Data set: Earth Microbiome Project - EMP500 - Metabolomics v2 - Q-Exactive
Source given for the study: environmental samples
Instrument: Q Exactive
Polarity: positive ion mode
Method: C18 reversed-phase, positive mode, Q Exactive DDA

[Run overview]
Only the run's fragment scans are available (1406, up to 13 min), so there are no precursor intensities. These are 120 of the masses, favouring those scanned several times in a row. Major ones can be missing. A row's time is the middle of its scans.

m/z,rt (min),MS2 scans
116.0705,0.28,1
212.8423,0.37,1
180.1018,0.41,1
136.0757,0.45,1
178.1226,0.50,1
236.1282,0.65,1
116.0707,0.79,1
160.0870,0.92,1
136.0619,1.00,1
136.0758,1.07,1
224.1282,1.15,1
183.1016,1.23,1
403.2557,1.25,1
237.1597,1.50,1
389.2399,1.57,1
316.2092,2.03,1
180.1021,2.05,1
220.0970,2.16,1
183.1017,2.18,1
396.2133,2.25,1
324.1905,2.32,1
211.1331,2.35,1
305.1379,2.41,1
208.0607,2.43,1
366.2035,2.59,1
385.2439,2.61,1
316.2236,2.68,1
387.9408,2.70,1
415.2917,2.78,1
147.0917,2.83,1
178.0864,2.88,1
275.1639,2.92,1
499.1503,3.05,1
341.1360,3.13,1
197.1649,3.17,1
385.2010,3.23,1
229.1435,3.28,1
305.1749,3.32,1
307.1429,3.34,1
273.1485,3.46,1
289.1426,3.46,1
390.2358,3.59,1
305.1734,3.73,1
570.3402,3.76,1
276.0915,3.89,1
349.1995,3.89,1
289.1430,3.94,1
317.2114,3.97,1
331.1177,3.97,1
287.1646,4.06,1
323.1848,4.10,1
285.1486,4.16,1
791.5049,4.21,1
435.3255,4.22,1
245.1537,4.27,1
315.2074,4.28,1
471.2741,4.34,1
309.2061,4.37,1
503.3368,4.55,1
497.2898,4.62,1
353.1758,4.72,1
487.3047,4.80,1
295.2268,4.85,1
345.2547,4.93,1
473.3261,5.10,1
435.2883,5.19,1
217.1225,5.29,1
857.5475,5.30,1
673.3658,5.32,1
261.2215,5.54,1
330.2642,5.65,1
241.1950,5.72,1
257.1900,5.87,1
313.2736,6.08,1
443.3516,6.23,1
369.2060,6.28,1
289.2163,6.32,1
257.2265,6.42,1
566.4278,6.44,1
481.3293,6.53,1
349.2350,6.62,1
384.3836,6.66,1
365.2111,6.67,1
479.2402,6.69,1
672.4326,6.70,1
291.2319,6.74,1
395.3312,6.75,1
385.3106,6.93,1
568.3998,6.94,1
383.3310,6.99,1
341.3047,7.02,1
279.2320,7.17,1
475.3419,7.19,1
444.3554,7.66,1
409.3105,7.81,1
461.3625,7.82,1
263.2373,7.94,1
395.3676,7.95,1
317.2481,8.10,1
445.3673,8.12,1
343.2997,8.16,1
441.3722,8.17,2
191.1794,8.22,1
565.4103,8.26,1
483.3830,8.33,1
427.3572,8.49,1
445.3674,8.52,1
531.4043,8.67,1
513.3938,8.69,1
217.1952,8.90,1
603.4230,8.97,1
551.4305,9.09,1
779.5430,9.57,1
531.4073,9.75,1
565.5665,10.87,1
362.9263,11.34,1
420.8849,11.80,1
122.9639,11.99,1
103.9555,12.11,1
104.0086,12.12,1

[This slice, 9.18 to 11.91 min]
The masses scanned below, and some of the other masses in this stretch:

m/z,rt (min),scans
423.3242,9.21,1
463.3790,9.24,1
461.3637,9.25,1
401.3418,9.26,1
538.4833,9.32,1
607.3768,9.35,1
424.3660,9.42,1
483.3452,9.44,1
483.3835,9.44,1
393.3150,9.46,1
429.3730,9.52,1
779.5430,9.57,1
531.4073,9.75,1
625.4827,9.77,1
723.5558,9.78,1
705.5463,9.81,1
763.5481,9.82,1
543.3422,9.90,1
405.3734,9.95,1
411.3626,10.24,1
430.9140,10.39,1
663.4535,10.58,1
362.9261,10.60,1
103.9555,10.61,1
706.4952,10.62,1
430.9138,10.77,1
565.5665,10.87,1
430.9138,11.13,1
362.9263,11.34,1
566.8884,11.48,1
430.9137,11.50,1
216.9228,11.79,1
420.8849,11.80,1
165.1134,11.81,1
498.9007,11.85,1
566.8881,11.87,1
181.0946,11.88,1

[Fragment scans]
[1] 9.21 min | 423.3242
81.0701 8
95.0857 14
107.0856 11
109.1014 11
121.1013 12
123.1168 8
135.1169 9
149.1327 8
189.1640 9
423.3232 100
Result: Likely formula C27H44O2 ([M+Na]+, ion C27H44NaO2+).
Peak assignments: 81.0701 = C6H9+ | 95.0857 = C7H11+ | 107.0856 = C8H11+ | 109.1014 = C8H13+ | 149.1327 = C11H17+ | 189.1640 = C14H21+ | 423.3232 = C27H44NaO2+ precursor
Ranked candidates for C27H44O2 [M+Na]+: alfacalcidol, C=C1C(=CC=C2CCCC3(C)C2CCC3C(C)CCCC(C)C)CC(O)CC1O, p=8% | Calcidiol, C=C1CCC(O)CC1=CC=C1CCCC2(C)C1CCC2C(C)CCCC(C)(C)O, p=7% | CC(=O)C1(C)CCC2C(C)(CCC3(C)C4CC(C)(C)CCC4(C)CCC23C)C1=O, p=7% | 24-oxocholesterol (LMST01010133), CC(C)C(=O)CCC(C)C1CCC2C3CC=C4CC(O)CCC4(C)C3CCC12C, p=5% | 7-alpha-hydroxy-4-cholesten-3-one, CC(C)CCCC(C)C1CCC2C3C(O)CC4=CC(=O)CCC4(C)C3CCC12C, p=4% | something else, p=69%

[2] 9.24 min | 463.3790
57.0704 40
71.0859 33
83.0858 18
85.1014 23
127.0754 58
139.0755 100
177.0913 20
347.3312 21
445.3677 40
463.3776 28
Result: Composition C29H51O4+; not identified further.
Peak assignments: 57.0704 = C4H9+ | 71.0859 = C5H11+ | 83.0858 = C6H11+ | 85.1014 = C6H13+ | 127.0754 = C7H11O2+ | 139.0755 = C8H11O2+ | 177.0913 = C11H13O2+ | 347.3312 = C24H43O+ (C5H8O3 lost) | 445.3677 = C29H49O3+ (H2O lost) | 463.3776 = C29H51O4+ precursor

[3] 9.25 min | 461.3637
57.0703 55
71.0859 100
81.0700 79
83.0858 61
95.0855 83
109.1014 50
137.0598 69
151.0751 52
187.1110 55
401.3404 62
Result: Best ion formula, uncertain: C29H49O4+. This scan alone may not settle the call.
Peak assignments: 57.0703 = C4H9+ | 71.0859 = C5H11+ | 81.0700 = C6H9+ | 83.0858 = C6H11+ | 95.0855 = C7H11+ | 109.1014 = C8H13+ | 137.0598 = C8H9O2+ | 151.0751 = C9H11O2+ | 187.1110 = C13H15O+ | 401.3404 = C27H45O2+ (C2H4O2 lost)
Ranked candidates for C29H50O5 [M+H-H2O]+: CC1=C(C)C2(OO)OC(C)(CCCC(C)CCCC(C)CCCC(C)C)CCC23OC3(C)C1=O, p=15% | CC1=C2CCC(C)(CCCC(C)CCCC(C)CCCC(C)C)OC2(OO)C2(C)OC2(C)C1=O, p=7% | CCCCCCCCCCCCCCCCC1(C)CCC23OC2(C)C(=O)C(C)=C(C)C3(OO)O1, p=3% | something else, p=75%

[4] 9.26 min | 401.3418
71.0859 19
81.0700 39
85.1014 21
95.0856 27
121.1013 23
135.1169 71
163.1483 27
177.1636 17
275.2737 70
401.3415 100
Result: Composition C27H45O2+; not identified further.
Peak assignments: 71.0859 = C5H11+ | 81.0700 = C6H9+ | 85.1014 = C6H13+ | 95.0856 = C7H11+ | 163.1483 = C12H19+ | 177.1636 = C13H21+ | 275.2737 = C20H35+ (C7H10O2 lost) | 401.3415 = C27H45O2+ precursor

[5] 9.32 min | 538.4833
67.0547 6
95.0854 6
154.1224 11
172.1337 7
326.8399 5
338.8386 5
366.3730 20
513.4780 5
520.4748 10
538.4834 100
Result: Best ion formula, uncertain: C33H64NO4+.
Peak assignments: 67.0547 = C5H7+ | 95.0854 = C7H11+ | 154.1224 = C9H16NO+ | 172.1337 = C9H18NO2+ | 366.3730 = C24H48NO+ (C9H16O3 lost) | 538.4834 = C33H64NO4+ precursor

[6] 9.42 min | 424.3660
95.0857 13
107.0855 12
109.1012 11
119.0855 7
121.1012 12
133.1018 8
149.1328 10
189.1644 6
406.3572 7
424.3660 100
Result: Best ion formula, uncertain: C30H47O+. What was isolated is the M+1 isotope of that ion.

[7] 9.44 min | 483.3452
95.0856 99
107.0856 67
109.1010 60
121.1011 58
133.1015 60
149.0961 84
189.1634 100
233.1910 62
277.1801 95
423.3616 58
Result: Likely formula C29H48O4 ([M+Na]+, ion C29H48NaO4+). Likely class: Prenol lipids. This ion alone may not settle the call.
Peak assignments: 95.0856 = C7H11+ | 107.0856 = C8H11+ | 109.1010 = C8H13+ | 149.0961 = C10H13O+ | 189.1634 = C14H21+ | 233.1910 = C16H25O+ | 277.1801 = C17H25O3+

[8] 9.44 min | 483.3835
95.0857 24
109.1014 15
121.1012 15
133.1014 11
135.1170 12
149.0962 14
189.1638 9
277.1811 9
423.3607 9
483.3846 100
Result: Composition C32H51O3+; not identified further. Likely class: Prenol lipids. This scan alone may not settle the call.
Peak assignments: 95.0857 = C7H11+ | 109.1014 = C8H13+ | 149.0962 = C10H13O+ | 189.1638 = C14H21+ | 483.3846 = C32H51O3+ precursor

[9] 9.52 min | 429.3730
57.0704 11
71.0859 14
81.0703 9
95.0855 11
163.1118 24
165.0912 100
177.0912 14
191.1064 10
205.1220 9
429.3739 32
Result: Composition C29H49O2+; not identified further. Likely class: Prenol lipids.
Peak assignments: 57.0704 = C4H9+ | 71.0859 = C5H11+ | 81.0703 = C6H9+ | 95.0855 = C7H11+ | 163.1118 = C11H15O+ | 165.0912 = C10H13O2+ | 177.0912 = C11H13O2+ | 191.1064 = C12H15O2+ | 205.1220 = C13H17O2+ | 429.3739 = C29H49O2+ precursor

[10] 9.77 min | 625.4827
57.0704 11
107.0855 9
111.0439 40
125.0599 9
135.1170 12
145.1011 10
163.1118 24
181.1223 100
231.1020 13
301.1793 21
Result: Formula only (level 4): ion C40H65O5+; adduct uncertain.
Peak assignments: 57.0704 = C4H9+ | 107.0855 = C8H11+ | 111.0439 = C6H7O2+ | 125.0599 = C7H9O2+ | 163.1118 = C11H15O+ | 181.1223 = C11H17O2+ | 231.1020 = C14H15O3+ | 301.1793 = C19H25O3+

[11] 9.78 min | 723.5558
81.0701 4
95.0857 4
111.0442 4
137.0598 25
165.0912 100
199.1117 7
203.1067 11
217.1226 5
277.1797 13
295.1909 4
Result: Ranked ion formulas (unconfirmed): C46H75O6+ 0.79. The first would be C46H74O6 as [M+H]+. Assuming C46H75O6+: fragment formulas: 295.1909 C17H27O4+, 277.1797 C17H25O3+, 217.1226 C14H17O2+, 203.1067 C13H15O2+, 199.1117 C14H15O+, 165.0912 C10H13O2+, 137.0598 C8H9O2+, 111.0442 C6H7O2+, 81.0701 C6H9+. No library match.

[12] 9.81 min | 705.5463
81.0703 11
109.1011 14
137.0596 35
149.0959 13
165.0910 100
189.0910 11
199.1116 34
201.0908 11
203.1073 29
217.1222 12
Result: Low-mass fragments fit 149.0959 C10H13O+, 109.1011 C8H13+, 81.0703 C6H9+. Ranked ion formulas (unconfirmed): C46H73O5+ 0.43. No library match.

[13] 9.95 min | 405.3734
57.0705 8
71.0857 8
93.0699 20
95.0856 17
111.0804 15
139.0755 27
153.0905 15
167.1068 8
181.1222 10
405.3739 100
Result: Ranked ion formulas (unconfirmed): C27H49O2+ 0.58. Assuming C27H49O2+: assigned product ions: 181.1222 C11H17O2+, 167.1068 C10H15O2+, 153.0905 C9H13O2+, 139.0755 C8H11O2+, 111.0804 C7H11O+, 95.0856 C7H11+, 93.0699 C7H9+, 71.0857 C5H11+, 57.0705 C4H9+. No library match.

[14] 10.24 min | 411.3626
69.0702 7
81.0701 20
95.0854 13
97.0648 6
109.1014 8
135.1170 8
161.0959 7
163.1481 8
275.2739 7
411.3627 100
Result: Composition C29H47O+; not identified further. Likely class: Steroids and steroid derivatives.
Peak assignments: 69.0702 = C5H9+ | 81.0701 = C6H9+ | 95.0854 = C7H11+ | 97.0648 = C6H9O+ | 109.1014 = C8H13+ | 161.0959 = C11H13O+ | 163.1481 = C12H19+ | 275.2739 = C20H35+ (C9H12O lost) | 411.3627 = C29H47O+ precursor

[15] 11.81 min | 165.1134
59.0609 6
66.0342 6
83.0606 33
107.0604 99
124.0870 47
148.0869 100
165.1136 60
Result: Composition C8H13N4+; not identified further.
Peak assignments: 59.0609 = C2H7N2+ (C6H6N2 lost) | 66.0342 = C4H4N+ (C4H9N3 lost) | 83.0606 = C4H7N2+ (C4H6N2 lost) | 107.0604 = C6H7N2+ (C2H6N2 lost) | 124.0870 = C6H10N3+ (C2H3N lost) | 148.0869 = C8H10N3+ (NH3 lost) | 165.1136 = C8H13N4+ precursor

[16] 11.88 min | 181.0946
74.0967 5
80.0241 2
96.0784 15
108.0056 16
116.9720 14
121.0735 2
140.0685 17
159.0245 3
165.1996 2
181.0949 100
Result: Likely formula C7H14N2O2 ([M+Na]+, ion C7H14N2NaO2+).
Peak assignments: 74.0967 = C4H12N+ (C3H2NNaO2 lost) | 96.0784 = C4H11NNa+ (C3H3NO2 lost) | 108.0056 = C3H3NNaO2+ (C4H11N lost) | 121.0735 = C5H10N2Na+ (C2H4O2 lost) | 140.0685 = C5H11NNaO2+ (C2H3N lost) | 181.0949 = C7H14N2NaO2+ precursor
Ranked candidates for C7H14N2O2 [M+Na]+: N-(diethylcarbamoyl)acetamide, CCN(CC)C(=O)NC(C)=O, p=14% | something else, p=86%

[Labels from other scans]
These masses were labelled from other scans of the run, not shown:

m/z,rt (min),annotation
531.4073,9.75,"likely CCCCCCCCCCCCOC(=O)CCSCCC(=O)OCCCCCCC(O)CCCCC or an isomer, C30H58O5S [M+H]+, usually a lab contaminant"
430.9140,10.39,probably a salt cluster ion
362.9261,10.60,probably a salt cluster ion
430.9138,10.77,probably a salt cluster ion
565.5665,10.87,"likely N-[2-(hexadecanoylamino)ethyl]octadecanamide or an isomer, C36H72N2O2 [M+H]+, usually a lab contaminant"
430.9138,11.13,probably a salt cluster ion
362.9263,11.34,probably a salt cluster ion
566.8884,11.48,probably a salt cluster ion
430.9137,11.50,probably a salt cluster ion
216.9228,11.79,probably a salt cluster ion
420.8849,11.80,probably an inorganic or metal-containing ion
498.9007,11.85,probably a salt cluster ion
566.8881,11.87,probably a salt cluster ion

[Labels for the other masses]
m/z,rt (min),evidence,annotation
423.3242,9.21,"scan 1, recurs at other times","probably C27H44O2 [M+Na]+ (perhaps background, or a peak's tail)"
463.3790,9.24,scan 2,C29H51O4+
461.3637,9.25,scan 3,tentatively C29H49O4+
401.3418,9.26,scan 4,C27H45O2+
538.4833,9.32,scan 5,tentatively C33H64NO4+
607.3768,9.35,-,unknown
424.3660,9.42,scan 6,perhaps an isotope peak of C30H47O+
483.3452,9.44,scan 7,probably C29H48O4 [M+Na]+
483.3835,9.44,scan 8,probably C32H51O3+
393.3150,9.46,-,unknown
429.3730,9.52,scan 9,C29H49O2+
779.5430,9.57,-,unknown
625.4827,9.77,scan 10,C40H65O5+
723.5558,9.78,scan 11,unknown
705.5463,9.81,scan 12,unknown
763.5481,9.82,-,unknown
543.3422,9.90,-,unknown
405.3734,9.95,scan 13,unknown
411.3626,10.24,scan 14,C29H47O+
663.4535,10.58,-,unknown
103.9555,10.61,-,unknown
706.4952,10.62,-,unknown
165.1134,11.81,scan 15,C8H13N4+
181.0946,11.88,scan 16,probably C7H14N2O2 [M+Na]+